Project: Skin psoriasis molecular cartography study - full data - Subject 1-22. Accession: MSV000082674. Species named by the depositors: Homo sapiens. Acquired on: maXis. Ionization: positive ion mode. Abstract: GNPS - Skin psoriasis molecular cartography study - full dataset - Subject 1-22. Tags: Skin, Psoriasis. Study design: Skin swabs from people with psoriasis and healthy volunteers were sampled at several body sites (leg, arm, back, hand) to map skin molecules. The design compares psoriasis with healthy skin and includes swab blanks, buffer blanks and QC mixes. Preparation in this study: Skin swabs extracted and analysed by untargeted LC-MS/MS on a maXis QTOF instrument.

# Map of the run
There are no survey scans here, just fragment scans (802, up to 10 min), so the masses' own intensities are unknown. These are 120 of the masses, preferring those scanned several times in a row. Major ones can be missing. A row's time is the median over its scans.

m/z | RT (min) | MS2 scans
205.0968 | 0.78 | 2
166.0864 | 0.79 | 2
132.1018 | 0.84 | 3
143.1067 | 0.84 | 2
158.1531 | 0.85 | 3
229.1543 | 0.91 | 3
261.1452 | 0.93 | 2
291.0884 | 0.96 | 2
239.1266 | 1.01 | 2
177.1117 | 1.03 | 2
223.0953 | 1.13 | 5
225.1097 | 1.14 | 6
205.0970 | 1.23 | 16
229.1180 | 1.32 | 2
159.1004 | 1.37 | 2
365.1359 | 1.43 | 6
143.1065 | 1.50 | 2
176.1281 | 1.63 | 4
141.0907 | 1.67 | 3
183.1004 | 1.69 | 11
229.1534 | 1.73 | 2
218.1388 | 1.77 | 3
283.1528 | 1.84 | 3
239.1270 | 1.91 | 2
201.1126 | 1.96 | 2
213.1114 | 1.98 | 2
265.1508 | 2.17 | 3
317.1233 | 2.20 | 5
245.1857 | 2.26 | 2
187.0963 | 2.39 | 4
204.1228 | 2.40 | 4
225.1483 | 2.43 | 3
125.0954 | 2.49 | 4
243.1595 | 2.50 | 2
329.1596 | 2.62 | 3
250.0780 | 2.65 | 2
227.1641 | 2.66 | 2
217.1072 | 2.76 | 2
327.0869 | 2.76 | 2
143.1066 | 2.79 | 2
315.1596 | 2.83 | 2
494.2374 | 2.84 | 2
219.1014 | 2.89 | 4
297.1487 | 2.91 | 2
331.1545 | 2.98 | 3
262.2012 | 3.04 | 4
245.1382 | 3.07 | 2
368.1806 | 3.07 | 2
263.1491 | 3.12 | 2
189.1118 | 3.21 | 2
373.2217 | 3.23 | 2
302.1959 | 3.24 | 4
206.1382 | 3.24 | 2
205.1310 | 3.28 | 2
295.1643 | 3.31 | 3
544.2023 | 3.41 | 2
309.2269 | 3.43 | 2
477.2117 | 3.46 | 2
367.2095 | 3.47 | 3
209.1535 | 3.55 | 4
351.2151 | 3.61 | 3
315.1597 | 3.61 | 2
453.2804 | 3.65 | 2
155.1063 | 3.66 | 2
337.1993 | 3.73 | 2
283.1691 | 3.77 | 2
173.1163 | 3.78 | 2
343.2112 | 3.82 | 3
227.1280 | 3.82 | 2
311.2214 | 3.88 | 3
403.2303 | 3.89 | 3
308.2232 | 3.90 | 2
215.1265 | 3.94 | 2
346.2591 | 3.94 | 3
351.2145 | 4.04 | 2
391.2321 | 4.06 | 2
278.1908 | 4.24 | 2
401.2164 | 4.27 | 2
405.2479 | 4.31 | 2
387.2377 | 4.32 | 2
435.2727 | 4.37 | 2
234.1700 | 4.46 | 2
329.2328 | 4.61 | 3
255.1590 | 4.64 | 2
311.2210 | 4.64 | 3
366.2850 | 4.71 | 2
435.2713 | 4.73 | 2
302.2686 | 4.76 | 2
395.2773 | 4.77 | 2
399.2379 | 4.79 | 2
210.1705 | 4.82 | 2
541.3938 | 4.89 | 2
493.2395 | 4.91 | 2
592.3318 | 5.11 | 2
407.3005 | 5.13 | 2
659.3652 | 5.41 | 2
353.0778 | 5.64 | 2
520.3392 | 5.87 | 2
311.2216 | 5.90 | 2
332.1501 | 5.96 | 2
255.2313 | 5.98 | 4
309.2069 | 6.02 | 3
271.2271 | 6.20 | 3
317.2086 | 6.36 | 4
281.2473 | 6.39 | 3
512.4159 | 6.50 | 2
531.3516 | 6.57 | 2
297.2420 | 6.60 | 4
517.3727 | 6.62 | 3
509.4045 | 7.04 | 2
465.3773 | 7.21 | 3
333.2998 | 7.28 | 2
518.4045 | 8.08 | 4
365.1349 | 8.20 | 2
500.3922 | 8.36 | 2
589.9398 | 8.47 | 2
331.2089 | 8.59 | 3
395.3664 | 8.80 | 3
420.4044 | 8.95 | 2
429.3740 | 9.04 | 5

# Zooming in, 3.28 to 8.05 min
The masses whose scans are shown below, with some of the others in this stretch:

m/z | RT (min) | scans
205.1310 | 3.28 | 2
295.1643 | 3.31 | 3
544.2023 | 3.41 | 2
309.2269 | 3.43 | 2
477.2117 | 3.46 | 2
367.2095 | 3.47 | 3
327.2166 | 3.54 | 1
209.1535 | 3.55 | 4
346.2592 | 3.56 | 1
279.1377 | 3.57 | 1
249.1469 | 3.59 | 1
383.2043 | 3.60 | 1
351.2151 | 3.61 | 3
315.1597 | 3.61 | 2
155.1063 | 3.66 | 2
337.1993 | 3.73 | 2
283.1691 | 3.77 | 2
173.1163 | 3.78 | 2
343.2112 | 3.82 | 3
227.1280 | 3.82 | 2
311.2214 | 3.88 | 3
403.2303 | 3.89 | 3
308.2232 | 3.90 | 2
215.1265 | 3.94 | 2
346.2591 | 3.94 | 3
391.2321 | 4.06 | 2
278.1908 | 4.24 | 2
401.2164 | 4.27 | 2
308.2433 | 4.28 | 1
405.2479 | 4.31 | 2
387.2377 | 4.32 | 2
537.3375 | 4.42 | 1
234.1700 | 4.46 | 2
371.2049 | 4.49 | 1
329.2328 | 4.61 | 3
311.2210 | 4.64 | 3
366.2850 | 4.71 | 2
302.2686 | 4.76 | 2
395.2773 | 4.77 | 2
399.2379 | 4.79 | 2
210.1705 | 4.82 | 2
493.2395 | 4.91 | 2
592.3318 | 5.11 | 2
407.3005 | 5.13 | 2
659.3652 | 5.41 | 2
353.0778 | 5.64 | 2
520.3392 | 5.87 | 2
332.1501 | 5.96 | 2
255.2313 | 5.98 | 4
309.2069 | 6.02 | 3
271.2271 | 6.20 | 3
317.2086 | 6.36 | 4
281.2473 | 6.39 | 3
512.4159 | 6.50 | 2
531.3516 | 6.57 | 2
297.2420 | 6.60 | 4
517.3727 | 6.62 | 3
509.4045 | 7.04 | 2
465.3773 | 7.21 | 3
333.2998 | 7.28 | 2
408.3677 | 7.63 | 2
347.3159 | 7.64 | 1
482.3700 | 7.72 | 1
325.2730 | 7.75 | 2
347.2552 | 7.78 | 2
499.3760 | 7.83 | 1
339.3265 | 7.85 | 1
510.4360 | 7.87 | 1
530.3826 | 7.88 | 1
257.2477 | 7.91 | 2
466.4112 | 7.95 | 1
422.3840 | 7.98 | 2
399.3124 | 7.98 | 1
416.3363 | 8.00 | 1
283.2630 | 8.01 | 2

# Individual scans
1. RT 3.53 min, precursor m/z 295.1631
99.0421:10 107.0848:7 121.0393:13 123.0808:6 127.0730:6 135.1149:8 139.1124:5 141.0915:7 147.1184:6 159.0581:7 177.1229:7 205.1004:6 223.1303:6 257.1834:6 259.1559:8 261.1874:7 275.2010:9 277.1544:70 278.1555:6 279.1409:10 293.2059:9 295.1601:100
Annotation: Candidate ion formulas, none certain: C15H23N2O4+ 0.52. The first would be C15H22N2O4 as [M+H]+. Assuming C15H23N2O4+: peaks explained: 277.1544 C15H21N2O3+, 177.1229 C7H17N2O3+, 141.0915 C8H13O2+, 139.1124 C9H15O+, 123.0808 C8H11O+, 121.0393 C6H5N2O+, 107.0848 C8H11+.

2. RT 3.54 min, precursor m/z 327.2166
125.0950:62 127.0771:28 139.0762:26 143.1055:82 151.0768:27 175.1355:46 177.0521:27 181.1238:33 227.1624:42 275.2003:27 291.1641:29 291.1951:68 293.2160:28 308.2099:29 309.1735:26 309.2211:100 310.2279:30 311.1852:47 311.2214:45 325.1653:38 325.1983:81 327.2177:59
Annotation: Ion formula probably C18H31O5+. A better scan would help confirm this.

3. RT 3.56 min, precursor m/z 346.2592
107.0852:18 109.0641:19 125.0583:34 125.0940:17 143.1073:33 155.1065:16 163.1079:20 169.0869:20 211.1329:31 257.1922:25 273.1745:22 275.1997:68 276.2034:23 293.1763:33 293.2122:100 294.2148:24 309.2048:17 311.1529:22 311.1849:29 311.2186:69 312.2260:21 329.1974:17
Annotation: Ion formula probably C18H36NO5+.

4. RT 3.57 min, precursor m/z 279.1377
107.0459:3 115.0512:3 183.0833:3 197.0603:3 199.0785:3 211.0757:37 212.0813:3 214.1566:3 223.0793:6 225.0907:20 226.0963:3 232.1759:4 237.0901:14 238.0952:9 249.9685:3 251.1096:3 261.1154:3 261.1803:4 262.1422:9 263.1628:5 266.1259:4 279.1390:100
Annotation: Ion C19H19O2+, likely [M+H]+ of C19H18O2; structure open.
Peak assignments:
  197.0603 C13H9O2+ (C6H10 lost)
  211.0757 C14H11O2+ (C5H8 lost)
  225.0907 C15H13O2+ (C4H6 lost)
  237.0901 C16H13O2+ (C3H6 lost)
  279.1390 C19H19O2+ (precursor)

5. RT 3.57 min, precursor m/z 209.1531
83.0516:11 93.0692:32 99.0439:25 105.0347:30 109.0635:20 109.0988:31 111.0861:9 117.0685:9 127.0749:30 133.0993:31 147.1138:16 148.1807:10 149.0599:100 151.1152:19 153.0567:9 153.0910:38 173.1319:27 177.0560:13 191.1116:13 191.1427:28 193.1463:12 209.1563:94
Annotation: Losses from the precursor: H2O to 191.1427, 2 H2O to 173.1319, C4H8 to 153.0910. Low-mass fragments fit 93.0692 C7H9+.

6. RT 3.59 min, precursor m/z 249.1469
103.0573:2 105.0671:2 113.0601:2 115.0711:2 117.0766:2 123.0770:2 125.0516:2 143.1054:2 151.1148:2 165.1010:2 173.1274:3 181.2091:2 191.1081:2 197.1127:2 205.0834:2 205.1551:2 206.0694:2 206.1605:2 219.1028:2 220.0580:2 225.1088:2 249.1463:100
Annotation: Ion formula probably C15H21O3+. A better scan would help confirm this.

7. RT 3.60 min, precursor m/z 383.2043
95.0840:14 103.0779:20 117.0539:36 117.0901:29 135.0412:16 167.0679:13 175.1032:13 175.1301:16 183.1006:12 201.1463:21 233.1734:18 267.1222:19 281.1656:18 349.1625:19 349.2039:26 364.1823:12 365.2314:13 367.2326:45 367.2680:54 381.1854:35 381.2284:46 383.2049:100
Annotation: Low-mass fragments fit 117.0539 C5H9O3+.

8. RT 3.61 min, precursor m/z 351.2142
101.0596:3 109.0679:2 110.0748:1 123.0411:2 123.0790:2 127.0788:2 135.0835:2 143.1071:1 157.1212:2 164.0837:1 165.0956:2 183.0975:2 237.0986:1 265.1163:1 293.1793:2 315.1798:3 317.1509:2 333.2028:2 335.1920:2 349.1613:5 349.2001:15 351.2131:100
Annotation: Ion formula probably C20H31O5+. A better scan would help confirm this.

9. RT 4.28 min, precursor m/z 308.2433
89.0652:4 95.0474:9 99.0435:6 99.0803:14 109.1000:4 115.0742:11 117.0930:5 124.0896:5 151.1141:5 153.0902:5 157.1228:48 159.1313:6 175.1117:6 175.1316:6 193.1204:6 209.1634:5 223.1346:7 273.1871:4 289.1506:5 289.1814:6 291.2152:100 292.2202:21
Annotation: Ion formula probably C15H34NO5+. Another ion of the same compound would help confirm this.
Peak assignments:
  99.0435 C5H7O2+
  99.0803 C6H11O+
  109.1000 C8H13+
  115.0742 C6H11O2+
  153.0902 C9H13O2+
  157.1228 C9H17O2+
  175.1316 C9H19O3+
  291.2152 C15H31O5+ (NH3 lost)

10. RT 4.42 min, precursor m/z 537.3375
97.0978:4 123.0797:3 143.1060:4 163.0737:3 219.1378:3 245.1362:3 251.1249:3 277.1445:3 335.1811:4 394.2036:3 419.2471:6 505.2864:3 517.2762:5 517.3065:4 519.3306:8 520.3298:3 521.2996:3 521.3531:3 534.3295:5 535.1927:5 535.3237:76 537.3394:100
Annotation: Candidate ion formulas, none certain: C25H49N2O10+ 0.29.

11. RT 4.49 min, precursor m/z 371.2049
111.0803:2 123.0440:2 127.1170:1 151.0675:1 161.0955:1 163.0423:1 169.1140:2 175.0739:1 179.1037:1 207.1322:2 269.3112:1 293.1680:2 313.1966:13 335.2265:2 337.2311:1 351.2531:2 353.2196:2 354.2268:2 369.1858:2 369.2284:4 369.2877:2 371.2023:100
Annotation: Ion C17H32NaO7+, likely [M+Na]+ of C17H32O7; structure open. Another ion of the same compound would help confirm this.
Peak assignments:
  111.0803 C7H11O+
  123.0440 C7H7O2+
  161.0955 C11H13O+
  175.0739 C11H11O2+
  179.1037 C9H16NaO2+
  313.1966 C15H30NaO5+ (C2H2O2 lost)
  371.2023 C17H32NaO7+ (precursor)

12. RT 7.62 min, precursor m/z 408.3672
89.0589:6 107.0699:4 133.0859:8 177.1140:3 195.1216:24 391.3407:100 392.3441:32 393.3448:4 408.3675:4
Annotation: [M+NH4]+ of C22H46O5; a weak lead is 2-[2-[2-(2-tetradecoxyethoxy)ethoxy]ethoxy]ethanol, CCCCCCCCCCCCCCOCCOCCOCCOCCO or something close to it.
Peak assignments:
  195.1216 C8H19O5+
  391.3407 C22H47O5+ (NH3 lost)
  408.3675 C22H50NO5+ (precursor)

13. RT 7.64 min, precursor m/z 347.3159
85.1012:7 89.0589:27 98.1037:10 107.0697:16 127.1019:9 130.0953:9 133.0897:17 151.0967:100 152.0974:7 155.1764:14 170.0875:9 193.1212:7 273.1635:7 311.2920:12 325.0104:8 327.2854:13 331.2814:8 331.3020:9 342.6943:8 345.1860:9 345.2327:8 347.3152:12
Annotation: Ion C20H43O4+, likely [M+H]+ of C20H42O4; structure open.
Structure candidates for C20H42O4 [M+H]+, most likely first:
  2-[2-(2-tetradecoxyethoxy)ethoxy]ethanol, CCCCCCCCCCCCCCOCCOCCOCCO 0.38
  2-[2-(2-tetradecan-5-yloxyethoxy)ethoxy]ethanol, CCCCCCCCCC(CCCC)OCCOCCOCCO 0.06
  1-[2-[2-(2-hexoxyethoxy)ethoxy]ethoxy]octane, CCCCCCCCOCCOCCOCCOCCCCCC 0.05
  2-[2-(2-tetradecan-7-yloxyethoxy)ethoxy]ethanol, CCCCCCCC(CCCCCC)OCCOCCOCCO 0.04
  2-[2-(2-tetradecan-2-yloxyethoxy)ethoxy]ethanol, CCCCCCCCCCCCC(C)OCCOCCOCCO 0.03
  other 0.44
Peak assignments:
  85.1012 C6H13+
  107.0697 C4H11O3+
  151.0967 C6H15O4+
  311.2920 C20H39O2+ (2 H2O lost)
  331.2814 C19H39O4+ (CH4 lost)
  347.3152 C20H43O4+ (precursor)

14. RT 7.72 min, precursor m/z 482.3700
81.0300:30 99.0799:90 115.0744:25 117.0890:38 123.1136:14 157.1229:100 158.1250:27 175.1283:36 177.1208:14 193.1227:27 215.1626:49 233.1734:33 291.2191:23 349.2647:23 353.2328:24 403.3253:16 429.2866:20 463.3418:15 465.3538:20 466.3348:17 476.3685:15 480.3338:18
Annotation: Ion formula probably C24H52NO8+. Another ion of the same compound would help confirm this.

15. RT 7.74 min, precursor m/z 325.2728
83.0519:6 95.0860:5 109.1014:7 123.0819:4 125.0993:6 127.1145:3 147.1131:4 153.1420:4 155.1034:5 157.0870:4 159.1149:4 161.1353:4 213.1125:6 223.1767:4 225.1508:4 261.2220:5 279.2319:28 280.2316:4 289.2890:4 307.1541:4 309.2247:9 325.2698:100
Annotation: Losses from the precursor: C2H6O to 279.2319. Low-mass fragments fit 109.1014 C8H13+, 95.0860 C7H11+.

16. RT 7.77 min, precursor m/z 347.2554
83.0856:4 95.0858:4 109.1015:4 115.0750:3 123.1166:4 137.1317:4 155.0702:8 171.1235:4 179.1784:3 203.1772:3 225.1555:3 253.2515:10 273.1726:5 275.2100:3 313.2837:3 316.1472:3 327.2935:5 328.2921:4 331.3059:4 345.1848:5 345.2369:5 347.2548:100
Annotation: Ion formula probably C20H36NaO3+. Another ion of the same compound would help confirm this.
Peak assignments:
  83.0856 C6H11+
  95.0858 C7H11+
  109.1015 C8H13+
  115.0750 C6H11O2+
  123.1166 C9H15+
  137.1317 C10H17+
  155.0702 C8H11O3+
  179.1784 C13H23+
  253.2515 C17H33O+ (C3H3NaO2 lost)
  347.2548 C20H36NaO3+ (precursor)

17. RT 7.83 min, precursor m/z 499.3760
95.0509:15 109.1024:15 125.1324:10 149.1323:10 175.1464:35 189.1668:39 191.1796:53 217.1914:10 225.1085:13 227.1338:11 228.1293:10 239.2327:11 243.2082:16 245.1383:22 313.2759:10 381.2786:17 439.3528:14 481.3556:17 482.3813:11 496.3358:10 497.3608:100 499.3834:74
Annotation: Losses from the precursor: C2H4O2 to 439.3528. Low-mass fragments fit 149.1323 C11H17+, 125.1324 C9H17+.

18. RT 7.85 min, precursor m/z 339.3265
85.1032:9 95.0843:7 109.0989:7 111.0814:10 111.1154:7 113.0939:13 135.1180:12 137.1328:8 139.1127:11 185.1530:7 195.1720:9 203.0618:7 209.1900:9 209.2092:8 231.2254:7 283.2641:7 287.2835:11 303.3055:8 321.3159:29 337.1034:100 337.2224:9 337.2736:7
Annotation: Ion formula probably C22H43O2+.

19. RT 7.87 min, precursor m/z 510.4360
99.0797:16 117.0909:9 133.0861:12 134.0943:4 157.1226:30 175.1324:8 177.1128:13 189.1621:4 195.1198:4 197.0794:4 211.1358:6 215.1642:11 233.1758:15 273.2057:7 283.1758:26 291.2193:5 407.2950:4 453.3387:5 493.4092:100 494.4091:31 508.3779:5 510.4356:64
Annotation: Ion formula probably C27H60NO7+.
Structure candidates for C27H56O7 [M+NH4]+, most likely first:
  CCCCCCCCCCCCCCCOCCOCCOCCOCCOCCOCCO 0.14
  other 0.86
Peak assignments:
  99.0797 C6H11O+
  117.0909 C6H13O2+
  157.1226 C9H17O2+
  175.1324 C9H19O3+
  189.1621 C14H21+
  215.1642 C12H23O3+
  233.1758 C12H25O4+
  273.2057 C15H29O4+
  283.1758 C12H27O7+
  493.4092 C27H57O7+ (NH3 lost)
  510.4356 C27H60NO7+ (precursor)

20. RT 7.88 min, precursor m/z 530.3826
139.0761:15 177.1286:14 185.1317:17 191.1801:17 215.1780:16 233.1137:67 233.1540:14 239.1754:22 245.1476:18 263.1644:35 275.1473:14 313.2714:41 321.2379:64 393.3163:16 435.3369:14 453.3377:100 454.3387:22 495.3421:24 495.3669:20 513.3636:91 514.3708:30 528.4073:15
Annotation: Ion formula probably C32H52NO5+.

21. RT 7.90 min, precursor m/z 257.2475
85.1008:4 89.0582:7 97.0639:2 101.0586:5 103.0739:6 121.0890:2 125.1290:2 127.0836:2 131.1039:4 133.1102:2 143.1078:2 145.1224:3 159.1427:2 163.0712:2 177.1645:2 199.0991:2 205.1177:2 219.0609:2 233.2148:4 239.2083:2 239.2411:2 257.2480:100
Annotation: The ion is C16H33O2+.

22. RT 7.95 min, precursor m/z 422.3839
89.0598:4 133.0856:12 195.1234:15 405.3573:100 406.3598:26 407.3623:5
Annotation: [M+NH4]+ of C23H48O5; a weak lead is 2-[2-[2-(2-pentadecoxyethoxy)ethoxy]ethoxy]ethanol, CCCCCCCCCCCCCCCOCCOCCOCCOCCO or something close to it. Likely class: Organooxygen compounds.
Peak assignments:
  195.1234 C8H19O5+
  405.3573 C23H49O5+ (NH3 lost)

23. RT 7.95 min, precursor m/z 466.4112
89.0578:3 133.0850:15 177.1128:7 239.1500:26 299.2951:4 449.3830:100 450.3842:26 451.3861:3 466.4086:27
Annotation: [M+NH4]+ of C25H52O6; a weak lead is CCCCCCCCCCCCCCCOCCOCCOCCOCCOCCO or something close to it.
Peak assignments:
  239.1500 C10H23O6+
  449.3830 C25H53O6+ (NH3 lost)
  466.4086 C25H56NO6+ (precursor)

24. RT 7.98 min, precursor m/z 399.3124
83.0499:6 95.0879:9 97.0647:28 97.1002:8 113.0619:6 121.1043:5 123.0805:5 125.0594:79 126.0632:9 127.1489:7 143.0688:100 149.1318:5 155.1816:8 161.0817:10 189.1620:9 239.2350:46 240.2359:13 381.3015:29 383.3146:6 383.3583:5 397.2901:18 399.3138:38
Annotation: Ion C23H43O5+, likely [M+H]+ of C23H42O5; structure open.
Peak assignments:
  83.0499 C5H7O+
  97.0647 C6H9O+
  97.1002 C7H13+
  123.0805 C8H11O+
  125.0594 C7H9O2+
  127.1489 C9H19+
  143.0688 C7H11O3+
  149.1318 C11H17+
  189.1620 C14H21+
  239.2350 C16H31O+
  381.3015 C23H41O4+ (H2O lost)
  399.3138 C23H43O5+ (precursor)

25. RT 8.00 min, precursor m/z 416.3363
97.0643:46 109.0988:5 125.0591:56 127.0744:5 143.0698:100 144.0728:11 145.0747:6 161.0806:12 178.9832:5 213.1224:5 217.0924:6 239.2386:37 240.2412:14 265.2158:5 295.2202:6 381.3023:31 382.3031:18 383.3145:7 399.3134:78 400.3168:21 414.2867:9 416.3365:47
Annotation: Elutes with scan 24, and together they fit one molecule, C23H42O5, as [M+H]+ there and [M+NH4]+ here. So this ion is probably C23H46NO5+.
Peak assignments:
  97.0643 C6H9O+
  125.0591 C7H9O2+
  127.0744 C7H11O2+
  143.0698 C7H11O3+
  161.0806 C7H13O4+
  416.3365 C23H46NO5+ (precursor)

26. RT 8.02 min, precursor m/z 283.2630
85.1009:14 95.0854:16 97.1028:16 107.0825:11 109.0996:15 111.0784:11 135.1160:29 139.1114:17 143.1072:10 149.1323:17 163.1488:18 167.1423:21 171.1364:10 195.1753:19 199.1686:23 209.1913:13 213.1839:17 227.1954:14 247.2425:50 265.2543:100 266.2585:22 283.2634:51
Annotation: The ion is C18H35O2+.
Peak assignments:
  85.1009 C6H13+
  95.0854 C7H11+
  109.0996 C8H13+
  135.1160 C10H15+
  139.1114 C9H15O+
  143.1072 C8H15O2+
  149.1323 C11H17+
  167.1423 C11H19O+
  171.1364 C10H19O2+
  195.1753 C13H23O+ (C5H12O lost)
  199.1686 C12H23O2+ (C6H12 lost)
  213.1839 C13H25O2+ (C5H10 lost)
  247.2425 C18H31+ (2 H2O lost)
  283.2634 C18H35O2+ (precursor)

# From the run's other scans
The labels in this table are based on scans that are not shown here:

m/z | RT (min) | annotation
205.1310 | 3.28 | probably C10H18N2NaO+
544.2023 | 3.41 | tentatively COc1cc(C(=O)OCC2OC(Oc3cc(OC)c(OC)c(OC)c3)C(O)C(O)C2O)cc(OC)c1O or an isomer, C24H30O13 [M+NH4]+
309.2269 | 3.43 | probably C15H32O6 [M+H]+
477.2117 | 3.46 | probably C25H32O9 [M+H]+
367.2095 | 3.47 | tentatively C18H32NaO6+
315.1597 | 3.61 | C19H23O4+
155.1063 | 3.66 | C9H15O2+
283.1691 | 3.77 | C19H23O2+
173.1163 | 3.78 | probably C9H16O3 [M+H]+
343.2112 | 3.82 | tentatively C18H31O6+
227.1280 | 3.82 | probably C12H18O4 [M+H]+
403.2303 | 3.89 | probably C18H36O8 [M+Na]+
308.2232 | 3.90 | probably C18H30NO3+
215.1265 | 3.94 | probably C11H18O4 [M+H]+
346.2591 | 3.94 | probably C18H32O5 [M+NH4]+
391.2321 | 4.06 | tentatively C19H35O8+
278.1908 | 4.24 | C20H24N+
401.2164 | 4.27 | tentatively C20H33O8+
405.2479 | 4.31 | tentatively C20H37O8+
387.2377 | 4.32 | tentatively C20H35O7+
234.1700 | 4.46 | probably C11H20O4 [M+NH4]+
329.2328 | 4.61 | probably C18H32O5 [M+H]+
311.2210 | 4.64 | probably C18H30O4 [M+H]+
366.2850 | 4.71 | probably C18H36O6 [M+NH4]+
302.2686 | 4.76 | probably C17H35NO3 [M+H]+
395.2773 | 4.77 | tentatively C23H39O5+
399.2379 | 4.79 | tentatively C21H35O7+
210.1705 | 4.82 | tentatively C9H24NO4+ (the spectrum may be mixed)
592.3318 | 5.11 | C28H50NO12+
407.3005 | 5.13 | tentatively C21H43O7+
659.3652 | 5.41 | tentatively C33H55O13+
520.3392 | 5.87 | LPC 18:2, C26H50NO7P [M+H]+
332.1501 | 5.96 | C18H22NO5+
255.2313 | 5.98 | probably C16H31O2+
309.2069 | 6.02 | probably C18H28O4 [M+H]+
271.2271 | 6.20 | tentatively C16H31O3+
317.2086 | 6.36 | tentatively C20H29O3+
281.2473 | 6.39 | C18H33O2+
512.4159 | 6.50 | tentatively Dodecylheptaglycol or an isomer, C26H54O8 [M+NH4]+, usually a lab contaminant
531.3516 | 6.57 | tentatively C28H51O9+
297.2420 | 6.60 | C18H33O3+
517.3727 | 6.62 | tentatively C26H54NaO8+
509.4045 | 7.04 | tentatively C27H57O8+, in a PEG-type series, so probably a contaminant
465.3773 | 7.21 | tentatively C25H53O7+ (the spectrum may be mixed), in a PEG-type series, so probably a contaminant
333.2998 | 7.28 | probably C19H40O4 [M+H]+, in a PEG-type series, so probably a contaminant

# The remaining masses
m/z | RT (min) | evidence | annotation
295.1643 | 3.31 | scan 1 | unassigned
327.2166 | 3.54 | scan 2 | tentatively C18H31O5+
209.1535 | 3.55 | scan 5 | unassigned
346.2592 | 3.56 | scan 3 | tentatively C18H36NO5+
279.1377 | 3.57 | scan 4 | probably C19H18O2 [M+H]+
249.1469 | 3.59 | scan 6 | tentatively C15H21O3+
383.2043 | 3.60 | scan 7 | unassigned
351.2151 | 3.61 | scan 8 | tentatively C20H31O5+
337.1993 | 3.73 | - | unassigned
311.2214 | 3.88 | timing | probably [M+H-H2O]+ of the molecule that gives 346.2591 (C18H32O5)
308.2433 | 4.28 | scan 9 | tentatively C15H34NO5+
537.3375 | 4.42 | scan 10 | unassigned
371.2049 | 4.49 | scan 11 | probably C17H32O7 [M+Na]+
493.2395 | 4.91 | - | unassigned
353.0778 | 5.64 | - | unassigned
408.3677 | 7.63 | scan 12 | tentatively 2-[2-[2-(2-tetradecoxyethoxy)ethoxy]ethoxy]ethanol or an isomer, C22H46O5 [M+NH4]+, usually a lab contaminant
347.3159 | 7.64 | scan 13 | probably C20H42O4 [M+H]+
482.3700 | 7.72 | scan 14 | tentatively C24H52NO8+
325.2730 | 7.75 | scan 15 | unassigned
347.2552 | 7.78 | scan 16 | tentatively C20H36NaO3+
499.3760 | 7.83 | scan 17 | unassigned
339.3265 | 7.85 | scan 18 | tentatively C22H43O2+
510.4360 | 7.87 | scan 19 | tentatively C27H60NO7+
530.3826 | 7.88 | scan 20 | tentatively C32H52NO5+
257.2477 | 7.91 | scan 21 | probably C16H33O2+
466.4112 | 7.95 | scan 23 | tentatively CCCCCCCCCCCCCCCOCCOCCOCCOCCOCCO or an isomer, C25H52O6 [M+NH4]+, usually a lab contaminant
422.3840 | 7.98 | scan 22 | tentatively 2-[2-[2-(2-pentadecoxyethoxy)ethoxy]ethoxy]ethanol or an isomer, C23H48O5 [M+NH4]+, usually a lab contaminant
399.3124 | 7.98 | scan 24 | probably C23H42O5 [M+H]+
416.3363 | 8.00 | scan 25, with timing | probably [M+NH4]+ of the molecule that gives 399.3124 (C23H42O5)
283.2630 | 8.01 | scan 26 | C18H35O2+

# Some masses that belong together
- At 3.94 min, 2 masses probably come from one molecule, C18H32O5: 346.2591 [M+NH4]+ and 311.2214 [M+H-H2O]+.
- At 7.98 min, 2 masses probably come from one molecule, C23H42O5: 399.3124 [M+H]+ and 416.3363 [M+NH4]+.